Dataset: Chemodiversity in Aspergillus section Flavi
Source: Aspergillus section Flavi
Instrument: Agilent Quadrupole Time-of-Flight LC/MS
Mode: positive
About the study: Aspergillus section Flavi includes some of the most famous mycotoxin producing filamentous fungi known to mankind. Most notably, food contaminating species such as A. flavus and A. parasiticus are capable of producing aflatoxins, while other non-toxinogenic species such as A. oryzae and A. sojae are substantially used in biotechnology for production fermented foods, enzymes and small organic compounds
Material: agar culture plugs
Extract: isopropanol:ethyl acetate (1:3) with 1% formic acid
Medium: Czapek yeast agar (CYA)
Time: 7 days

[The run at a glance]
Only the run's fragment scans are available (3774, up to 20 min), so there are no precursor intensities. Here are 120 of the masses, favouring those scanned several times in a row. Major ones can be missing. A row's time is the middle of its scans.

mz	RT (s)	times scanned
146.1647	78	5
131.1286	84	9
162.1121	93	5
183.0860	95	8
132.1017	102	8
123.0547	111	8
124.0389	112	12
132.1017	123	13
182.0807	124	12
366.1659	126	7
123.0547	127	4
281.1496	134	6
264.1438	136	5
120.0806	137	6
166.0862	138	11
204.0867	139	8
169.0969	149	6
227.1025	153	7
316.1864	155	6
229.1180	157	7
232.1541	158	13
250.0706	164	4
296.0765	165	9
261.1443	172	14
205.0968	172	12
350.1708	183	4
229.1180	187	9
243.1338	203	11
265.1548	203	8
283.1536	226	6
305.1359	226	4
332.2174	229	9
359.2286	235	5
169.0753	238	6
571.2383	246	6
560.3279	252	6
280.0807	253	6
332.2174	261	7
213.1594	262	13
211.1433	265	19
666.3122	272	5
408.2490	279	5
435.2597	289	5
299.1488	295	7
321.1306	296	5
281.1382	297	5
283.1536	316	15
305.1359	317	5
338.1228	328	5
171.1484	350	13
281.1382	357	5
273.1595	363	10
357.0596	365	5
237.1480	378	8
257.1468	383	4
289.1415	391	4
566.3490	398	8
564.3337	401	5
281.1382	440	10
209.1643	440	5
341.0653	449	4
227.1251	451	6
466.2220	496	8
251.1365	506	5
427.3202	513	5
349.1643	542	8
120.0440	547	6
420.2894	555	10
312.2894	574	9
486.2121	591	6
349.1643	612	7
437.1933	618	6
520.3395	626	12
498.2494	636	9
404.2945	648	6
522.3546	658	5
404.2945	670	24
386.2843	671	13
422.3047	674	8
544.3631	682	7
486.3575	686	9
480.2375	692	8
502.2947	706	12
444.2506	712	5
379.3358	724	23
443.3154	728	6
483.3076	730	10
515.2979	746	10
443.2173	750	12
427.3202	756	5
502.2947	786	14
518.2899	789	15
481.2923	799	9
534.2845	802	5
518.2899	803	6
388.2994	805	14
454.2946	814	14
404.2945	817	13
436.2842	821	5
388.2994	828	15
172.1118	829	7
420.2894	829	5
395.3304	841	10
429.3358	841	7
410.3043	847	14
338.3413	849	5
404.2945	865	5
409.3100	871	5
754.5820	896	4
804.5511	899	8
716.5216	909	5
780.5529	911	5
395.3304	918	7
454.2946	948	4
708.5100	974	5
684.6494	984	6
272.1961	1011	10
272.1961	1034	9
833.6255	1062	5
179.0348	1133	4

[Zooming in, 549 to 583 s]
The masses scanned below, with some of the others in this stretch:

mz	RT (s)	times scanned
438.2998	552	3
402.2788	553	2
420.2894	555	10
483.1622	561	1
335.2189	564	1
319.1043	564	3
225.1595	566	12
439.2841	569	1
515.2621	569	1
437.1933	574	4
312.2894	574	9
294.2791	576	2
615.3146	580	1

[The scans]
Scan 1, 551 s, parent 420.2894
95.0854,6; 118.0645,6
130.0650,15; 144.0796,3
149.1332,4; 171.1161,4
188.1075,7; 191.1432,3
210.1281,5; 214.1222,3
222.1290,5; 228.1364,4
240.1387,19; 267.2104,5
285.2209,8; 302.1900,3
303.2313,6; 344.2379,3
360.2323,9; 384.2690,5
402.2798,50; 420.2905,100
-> The ion is C28H38NO2+. (p = 0.99).
Annotated peaks:
- 95.0854 C7H11+
- 118.0645 C8H8N+
- 130.0650 C9H8N+
- 144.0796 C10H10N+
- 171.1161 C13H15+
- 188.1075 C12H14NO+
- 191.1432 C13H19O+
- 210.1281 C15H16N+
- 214.1222 C14H16NO+
- 240.1387 C16H18NO+
- 267.2104 C20H27+
- 285.2209 C20H29O+
- 302.1900 C22H24N+
- 303.2313 C20H31O2+
- 344.2379 C25H30N+ (loss of C3H8O2)
- 360.2323 C25H30NO+ (loss of C3H8O)
- 384.2690 C28H34N+ (loss of 2 H2O)
- 402.2798 C28H36NO+ (loss of H2O)
- 420.2905 C28H38NO2+ precursor

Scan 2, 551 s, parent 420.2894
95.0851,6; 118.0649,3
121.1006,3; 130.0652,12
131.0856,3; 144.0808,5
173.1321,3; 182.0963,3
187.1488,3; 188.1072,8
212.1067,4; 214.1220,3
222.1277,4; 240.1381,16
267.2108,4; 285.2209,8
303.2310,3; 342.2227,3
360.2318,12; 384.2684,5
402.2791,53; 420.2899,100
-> The ion is C28H38NO2+. (p = 0.99).
Annotated peaks:
- 95.0851 C7H11+
- 118.0649 C8H8N+
- 121.1006 C9H13+
- 130.0652 C9H8N+
- 131.0856 C10H11+
- 144.0808 C10H10N+
- 173.1321 C13H17+
- 182.0963 C13H12N+
- 188.1072 C12H14NO+
- 212.1067 C14H14NO+
- 214.1220 C14H16NO+
- 222.1277 C16H16N+
- 240.1381 C16H18NO+
- 267.2108 C20H27+
- 285.2209 C20H29O+
- 303.2310 C20H31O2+
- 342.2227 C25H28N+
- 360.2318 C25H30NO+ (loss of C3H8O)
- 384.2684 C28H34N+ (loss of 2 H2O)
- 402.2791 C28H36NO+ (loss of H2O)
- 420.2899 C28H38NO2+ precursor

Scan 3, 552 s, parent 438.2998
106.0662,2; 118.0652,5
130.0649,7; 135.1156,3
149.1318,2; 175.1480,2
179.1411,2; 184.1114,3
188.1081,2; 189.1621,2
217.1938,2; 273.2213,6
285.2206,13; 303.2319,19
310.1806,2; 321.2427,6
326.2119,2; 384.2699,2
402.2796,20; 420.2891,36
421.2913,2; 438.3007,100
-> C28H40NO3+; most likely C28H39NO3 as [M+H]+. No structure assigned. (p = 0.94). Class: Prenol lipids.
Annotated peaks:
- 118.0652 C8H8N+
- 130.0649 C9H8N+
- 135.1156 C10H15+
- 149.1318 C11H17+
- 175.1480 C13H19+
- 184.1114 C13H14N+
- 217.1938 C16H25+
- 273.2213 C19H29O+
- 285.2206 C20H29O+
- 303.2319 C20H31O2+
- 310.1806 C20H24NO2+
- 321.2427 C20H33O3+
- 326.2119 C21H28NO2+
- 384.2699 C28H34N+ (loss of 3 H2O)
- 402.2796 C28H36NO+ (loss of 2 H2O)
- 420.2891 C28H38NO2+ (loss of H2O)
- 438.3007 C28H40NO3+ precursor

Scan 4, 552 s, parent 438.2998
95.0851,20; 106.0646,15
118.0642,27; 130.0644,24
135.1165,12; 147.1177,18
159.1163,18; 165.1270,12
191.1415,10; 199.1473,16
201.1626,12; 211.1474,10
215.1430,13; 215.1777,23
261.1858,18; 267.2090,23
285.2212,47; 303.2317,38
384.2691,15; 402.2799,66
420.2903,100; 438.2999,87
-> C28H40NO3+; most likely C28H39NO3 as [M+H]+. No structure assigned. (p = 0.92).
Annotated peaks:
- 95.0851 C7H11+
- 106.0646 C7H8N+
- 118.0642 C8H8N+
- 130.0644 C9H8N+
- 135.1165 C10H15+
- 159.1163 C12H15+
- 165.1270 C11H17O+
- 199.1473 C15H19+
- 201.1626 C15H21+
- 211.1474 C16H19+
- 215.1430 C15H19O+
- 261.1858 C17H25O2+
- 267.2090 C20H27+
- 285.2212 C20H29O+
- 303.2317 C20H31O2+
- 384.2691 C28H34N+ (loss of 3 H2O)
- 402.2799 C28H36NO+ (loss of 2 H2O)
- 420.2903 C28H38NO2+ (loss of H2O)
- 438.2999 C28H40NO3+ precursor

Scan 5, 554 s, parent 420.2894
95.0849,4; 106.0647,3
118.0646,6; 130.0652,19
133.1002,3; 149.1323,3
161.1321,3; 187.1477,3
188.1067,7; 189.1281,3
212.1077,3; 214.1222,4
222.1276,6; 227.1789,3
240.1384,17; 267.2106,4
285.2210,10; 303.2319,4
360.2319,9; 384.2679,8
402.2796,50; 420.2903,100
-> Comes out with scan 3, and the two masses fit one molecule, C28H39NO3, as [M+H]+ there and [M+H-H2O]+ here. That would make the ion C28H38NO2+.
Annotated peaks:
- 95.0849 C7H11+
- 106.0647 C7H8N+
- 118.0646 C8H8N+
- 130.0652 C9H8N+
- 133.1002 C10H13+
- 149.1323 C11H17+
- 161.1321 C12H17+
- 187.1477 C14H19+
- 188.1067 C12H14NO+
- 212.1077 C14H14NO+
- 214.1222 C14H16NO+
- 222.1276 C16H16N+
- 227.1789 C17H23+
- 240.1384 C16H18NO+
- 267.2106 C20H27+
- 285.2210 C20H29O+
- 303.2319 C20H31O2+
- 360.2319 C25H30NO+ (loss of C3H8O)
- 384.2679 C28H34N+ (loss of 2 H2O)
- 402.2796 C28H36NO+ (loss of H2O)
- 420.2903 C28H38NO2+ precursor

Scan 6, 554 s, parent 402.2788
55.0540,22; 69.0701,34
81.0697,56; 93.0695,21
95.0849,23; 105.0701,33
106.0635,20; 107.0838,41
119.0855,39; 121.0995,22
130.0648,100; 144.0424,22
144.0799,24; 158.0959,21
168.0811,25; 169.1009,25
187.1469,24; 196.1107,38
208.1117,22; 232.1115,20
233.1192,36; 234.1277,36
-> Best ion formula, uncertain: C28H36NO+. This ion alone may not settle the call. (p = 0.78).
Annotated peaks:
- 55.0540 C4H7+
- 69.0701 C5H9+
- 81.0697 C6H9+
- 93.0695 C7H9+
- 95.0849 C7H11+
- 105.0701 C8H9+
- 119.0855 C9H11+
- 130.0648 C9H8N+
- 144.0799 C10H10N+
- 158.0959 C11H12N+
- 168.0811 C12H10N+
- 169.1009 C13H13+
- 187.1469 C14H19+
- 196.1107 C14H14N+
- 208.1117 C15H14N+
- 232.1115 C17H14N+
- 233.1192 C17H15N+•
- 234.1277 C17H16N+

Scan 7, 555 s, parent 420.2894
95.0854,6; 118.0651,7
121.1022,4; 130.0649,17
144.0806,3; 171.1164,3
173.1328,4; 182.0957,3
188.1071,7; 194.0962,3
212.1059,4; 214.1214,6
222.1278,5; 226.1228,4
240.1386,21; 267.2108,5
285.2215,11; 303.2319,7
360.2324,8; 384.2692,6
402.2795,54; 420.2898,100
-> Appears at about the same time as scan 3, and the two masses fit one molecule, C28H39NO3, as [M+H]+ there and [M+H-H2O]+ here. So this ion is probably C28H38NO2+.
Annotated peaks:
- 95.0854 C7H11+
- 118.0651 C8H8N+
- 130.0649 C9H8N+
- 144.0806 C10H10N+
- 171.1164 C13H15+
- 173.1328 C13H17+
- 182.0957 C13H12N+
- 188.1071 C12H14NO+
- 194.0962 C14H12N+
- 212.1059 C14H14NO+
- 214.1214 C14H16NO+
- 222.1278 C16H16N+
- 226.1228 C15H16NO+
- 240.1386 C16H18NO+
- 267.2108 C20H27+
- 285.2215 C20H29O+
- 303.2319 C20H31O2+
- 360.2324 C25H30NO+ (loss of C3H8O)
- 384.2692 C28H34N+ (loss of 2 H2O)
- 402.2795 C28H36NO+ (loss of H2O)
- 420.2898 C28H38NO2+ precursor

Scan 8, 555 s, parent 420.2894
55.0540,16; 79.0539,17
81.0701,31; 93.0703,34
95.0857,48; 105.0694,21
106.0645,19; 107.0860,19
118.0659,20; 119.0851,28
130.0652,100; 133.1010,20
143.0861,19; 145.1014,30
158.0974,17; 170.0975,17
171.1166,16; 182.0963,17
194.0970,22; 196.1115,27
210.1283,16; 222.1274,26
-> Comes out with scan 3, and together they fit one molecule, C28H39NO3, as [M+H]+ there and [M+H-H2O]+ here. The ion is then C28H38NO2+.
Annotated peaks:
- 55.0540 C4H7+
- 79.0539 C6H7+
- 81.0701 C6H9+
- 93.0703 C7H9+
- 95.0857 C7H11+
- 105.0694 C8H9+
- 106.0645 C7H8N+
- 107.0860 C8H11+
- 119.0851 C9H11+
- 130.0652 C9H8N+
- 133.1010 C10H13+
- 143.0861 C11H11+
- 145.1014 C11H13+
- 171.1166 C13H15+
- 182.0963 C13H12N+
- 194.0970 C14H12N+
- 196.1115 C14H14N+
- 210.1283 C15H16N+
- 222.1274 C16H16N+

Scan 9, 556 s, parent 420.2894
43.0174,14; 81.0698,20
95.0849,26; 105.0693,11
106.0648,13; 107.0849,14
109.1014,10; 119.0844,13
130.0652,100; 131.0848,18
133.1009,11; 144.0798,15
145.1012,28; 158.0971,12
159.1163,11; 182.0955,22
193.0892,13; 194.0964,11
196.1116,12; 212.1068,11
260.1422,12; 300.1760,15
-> Appears at about the same time as scan 3, and the two masses fit one molecule, C28H39NO3, as [M+H]+ there and [M+H-H2O]+ here. That would make the ion C28H38NO2+.
Annotated peaks:
- 43.0174 C2H3O+
- 81.0698 C6H9+
- 95.0849 C7H11+
- 105.0693 C8H9+
- 106.0648 C7H8N+
- 107.0849 C8H11+
- 109.1014 C8H13+
- 119.0844 C9H11+
- 130.0652 C9H8N+
- 131.0848 C10H11+
- 133.1009 C10H13+
- 144.0798 C10H10N+
- 145.1012 C11H13+
- 159.1163 C12H15+
- 182.0955 C13H12N+
- 193.0892 C14H11N+•
- 194.0964 C14H12N+
- 196.1116 C14H14N+
- 212.1068 C14H14NO+
- 260.1422 C19H18N+

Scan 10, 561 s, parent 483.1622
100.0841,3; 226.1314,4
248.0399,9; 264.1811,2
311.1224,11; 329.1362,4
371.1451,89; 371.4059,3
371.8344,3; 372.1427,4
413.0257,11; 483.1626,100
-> Formula candidates: C21H27N2O11+, score 0.09.

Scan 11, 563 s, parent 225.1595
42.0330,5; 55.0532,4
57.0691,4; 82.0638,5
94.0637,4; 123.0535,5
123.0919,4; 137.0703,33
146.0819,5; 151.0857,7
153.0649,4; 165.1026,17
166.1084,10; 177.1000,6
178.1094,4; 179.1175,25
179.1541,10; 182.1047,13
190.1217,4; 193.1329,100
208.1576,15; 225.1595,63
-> The ion is C12H21N2O2+. (p = 1.00). Class: Diazines.
Annotated peaks:
- 42.0330 C2H4N+
- 137.0703 C7H9N2O+ (loss of C5H12O)
- 151.0857 C8H11N2O+ (loss of C4H10O)
- 153.0649 C7H9N2O2+ (loss of C5H12)
- 165.1026 C9H13N2O+ (loss of C3H8O)
- 179.1175 C10H15N2O+ (loss of C2H6O)
- 179.1541 C11H19N2+ (loss of CH2O2)
- 182.1047 C9H14N2O2+•
- 193.1329 C11H17N2O+ (loss of CH4O)
- 208.1576 C12H20N2O+•
- 225.1595 C12H21N2O2+ precursor

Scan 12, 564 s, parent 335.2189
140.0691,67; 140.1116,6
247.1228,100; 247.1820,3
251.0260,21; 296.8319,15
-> Best ion formula, uncertain: C18H32NaO4+. A better scan would help confirm this. Much of the strong signal is not assigned to this ion.

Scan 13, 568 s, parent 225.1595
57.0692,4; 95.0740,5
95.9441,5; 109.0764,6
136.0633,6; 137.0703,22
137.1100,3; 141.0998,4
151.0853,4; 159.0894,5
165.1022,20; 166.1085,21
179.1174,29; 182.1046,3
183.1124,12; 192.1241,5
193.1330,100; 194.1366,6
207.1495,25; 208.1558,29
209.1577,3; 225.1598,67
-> The ion is C12H21N2O2+. (p = 1.00). Class: Diazines.
Annotated peaks:
- 57.0692 C4H9+
- 109.0764 C6H9N2+
- 137.0703 C7H9N2O+ (loss of C5H12O)
- 151.0853 C8H11N2O+ (loss of C4H10O)
- 165.1022 C9H13N2O+ (loss of C3H8O)
- 179.1174 C10H15N2O+ (loss of C2H6O)
- 183.1124 C9H15N2O2+ (loss of C3H6)
- 193.1330 C11H17N2O+ (loss of CH4O)
- 207.1495 C12H19N2O+ (loss of H2O)
- 208.1558 C12H20N2O+•
- 225.1598 C12H21N2O2+ precursor

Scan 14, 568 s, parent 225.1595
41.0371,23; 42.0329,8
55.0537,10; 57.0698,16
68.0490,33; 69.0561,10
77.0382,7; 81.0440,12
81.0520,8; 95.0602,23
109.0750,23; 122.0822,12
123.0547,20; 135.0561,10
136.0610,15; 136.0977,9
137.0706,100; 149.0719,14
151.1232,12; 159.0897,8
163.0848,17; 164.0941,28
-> C12H21N2O2+; most likely C12H20N2O2 as [M+H]+. No structure assigned. (p = 0.90). Class: Diazines.
Structure candidates for C12H20N2O2 [M+H]+, most likely first:
- 0.22 Aspergillic acid, CCC(C)c1cnc(CC(C)C)c(=O)n1O
- 0.04 Neoaspergillic acid, CC(C)Cc1ncc(CC(C)C)[n+]([O-])c1O
- 0.74 something else
Annotated peaks:
- 42.0329 C2H4N+
- 55.0537 C4H7+
- 57.0698 C4H9+
- 68.0490 C4H6N+
- 77.0382 C6H5+
- 81.0440 C4H5N2+
- 95.0602 C5H7N2+
- 109.0750 C6H9N2+
- 123.0547 C6H7N2O+
- 137.0706 C7H9N2O+ (loss of C5H12O)
- 151.1232 C9H15N2+ (loss of C3H6O2)
- 164.0941 C9H12N2O+•

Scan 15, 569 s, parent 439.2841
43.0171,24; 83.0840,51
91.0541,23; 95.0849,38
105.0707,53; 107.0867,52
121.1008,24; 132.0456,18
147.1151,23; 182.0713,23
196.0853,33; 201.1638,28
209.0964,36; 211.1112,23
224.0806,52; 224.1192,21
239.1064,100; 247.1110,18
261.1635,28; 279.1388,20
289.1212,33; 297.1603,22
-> Best ion formula, uncertain: C28H39O4+.

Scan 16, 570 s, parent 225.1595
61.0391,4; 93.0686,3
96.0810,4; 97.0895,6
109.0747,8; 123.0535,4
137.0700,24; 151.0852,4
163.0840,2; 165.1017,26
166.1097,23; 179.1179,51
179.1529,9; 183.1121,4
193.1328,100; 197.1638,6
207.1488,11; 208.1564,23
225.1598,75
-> The ion is C12H21N2O2+. (p = 1.00). Class: Diazines.
Annotated peaks:
- 137.0700 C7H9N2O+ (loss of C5H12O)
- 165.1017 C9H13N2O+ (loss of C3H8O)
- 166.1097 C9H14N2O+•
- 179.1179 C10H15N2O+ (loss of C2H6O)
- 183.1121 C9H15N2O2+ (loss of C3H6)
- 193.1328 C11H17N2O+ (loss of CH4O)
- 197.1638 C11H21N2O+ (loss of CO)
- 207.1488 C12H19N2O+ (loss of H2O)
- 208.1564 C12H20N2O+•
- 225.1598 C12H21N2O2+ precursor

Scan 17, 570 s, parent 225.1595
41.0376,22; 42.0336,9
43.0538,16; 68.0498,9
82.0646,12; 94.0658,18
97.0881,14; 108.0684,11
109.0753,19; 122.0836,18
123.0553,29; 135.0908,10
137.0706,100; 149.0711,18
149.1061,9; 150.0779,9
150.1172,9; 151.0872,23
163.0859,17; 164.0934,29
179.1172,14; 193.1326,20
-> C12H21N2O2+; most likely C12H20N2O2 as [M+H]+. No structure assigned. (p = 0.82).
Structure candidates for C12H20N2O2 [M+H]+, most likely first:
- 0.50 Aspergillic acid, CCC(C)c1cnc(CC(C)C)c(=O)n1O
- 0.09 3,6-di(butan-2-yl)-1-hydroxypyrazin-2-one, CCC(C)c1ncc(C(C)CC)n(O)c1=O
- 0.41 something else
Annotated peaks:
- 41.0376 C3H5+
- 42.0336 C2H4N+
- 43.0538 C3H7+
- 68.0498 C4H6N+
- 82.0646 C5H8N+
- 94.0658 C6H8N+
- 108.0684 C6H8N2+•
- 109.0753 C6H9N2+
- 122.0836 C7H10N2+•
- 123.0553 C6H7N2O+
- 135.0908 C8H11N2+ (loss of C4H10O2)
- 137.0706 C7H9N2O+ (loss of C5H12O)
- 149.1061 C9H13N2+ (loss of C3H8O2)
- 151.0872 C8H11N2O+ (loss of C4H10O)
- 163.0859 C9H11N2O+
- 164.0934 C9H12N2O+•
- 179.1172 C10H15N2O+ (loss of C2H6O)
- 193.1326 C11H17N2O+ (loss of CH4O)

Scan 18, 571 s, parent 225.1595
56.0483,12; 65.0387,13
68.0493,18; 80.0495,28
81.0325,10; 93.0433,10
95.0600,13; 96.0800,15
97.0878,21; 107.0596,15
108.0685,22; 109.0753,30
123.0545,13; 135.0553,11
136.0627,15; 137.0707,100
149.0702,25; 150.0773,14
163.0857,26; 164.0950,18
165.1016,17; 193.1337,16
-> Best ion formula, uncertain: C12H21N2O2+. (p = 0.81).
Annotated peaks:
- 65.0387 C5H5+
- 68.0493 C4H6N+
- 80.0495 C5H6N+
- 81.0325 C5H5O+
- 95.0600 C5H7N2+
- 96.0800 C6H10N+
- 107.0596 C6H7N2+
- 108.0685 C6H8N2+•
- 109.0753 C6H9N2+
- 123.0545 C6H7N2O+
- 136.0627 C7H8N2O+•
- 137.0707 C7H9N2O+ (loss of C5H12O)
- 163.0857 C9H11N2O+
- 164.0950 C9H12N2O+•
- 165.1016 C9H13N2O+ (loss of C3H8O)
- 193.1337 C11H17N2O+ (loss of CH4O)

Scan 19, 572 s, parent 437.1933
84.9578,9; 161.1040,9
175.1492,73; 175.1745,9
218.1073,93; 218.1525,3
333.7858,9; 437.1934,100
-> Best ion formula, uncertain: C24H30NaO6+. A better scan would help confirm this. (p = 0.72)

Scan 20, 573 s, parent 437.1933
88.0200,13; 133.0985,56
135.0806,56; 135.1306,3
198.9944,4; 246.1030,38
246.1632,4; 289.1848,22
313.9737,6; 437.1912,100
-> Best ion formula, uncertain: C24H30NaO6+. (p = 0.74).
Annotated peaks:
- 135.0806 C9H11O+
- 437.1912 C24H30NaO6+ precursor

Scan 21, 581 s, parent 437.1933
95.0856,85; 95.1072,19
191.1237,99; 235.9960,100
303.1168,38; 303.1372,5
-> Best ion formula, uncertain: C24H30NaO6+. A better scan would help confirm this. Much of the strong signal is not assigned to this ion.

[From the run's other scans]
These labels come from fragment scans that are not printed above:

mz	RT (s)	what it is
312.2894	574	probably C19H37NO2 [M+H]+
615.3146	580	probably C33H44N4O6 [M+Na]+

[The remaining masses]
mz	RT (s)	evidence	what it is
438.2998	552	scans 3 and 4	probably C28H39NO3 [M+H]+
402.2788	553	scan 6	tentatively C28H36NO+
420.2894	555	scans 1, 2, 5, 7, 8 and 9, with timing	probably [M+H-H2O]+ of the molecule that gives 438.2998 (C28H39NO3)
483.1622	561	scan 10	no label
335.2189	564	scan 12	tentatively C18H32NaO4+ (the spectrum may be mixed)
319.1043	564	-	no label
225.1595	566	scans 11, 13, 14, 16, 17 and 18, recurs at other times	probably C12H20N2O2 [M+H]+ (perhaps background, or a peak's tail)
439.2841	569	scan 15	tentatively C28H39O4+
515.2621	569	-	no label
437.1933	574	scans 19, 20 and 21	tentatively C24H30NaO6+
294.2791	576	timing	probably [M+H-H2O]+ of the molecule that gives 312.2894 (C19H37NO2)

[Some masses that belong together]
- At 552 s, 2 masses probably come from one molecule, C28H39NO3: 438.2998 [M+H]+ and 420.2894 [M+H-H2O]+.
- At 574 s, 2 masses probably come from one molecule, C19H37NO2: 312.2894 [M+H]+ and 294.2791 [M+H-H2O]+.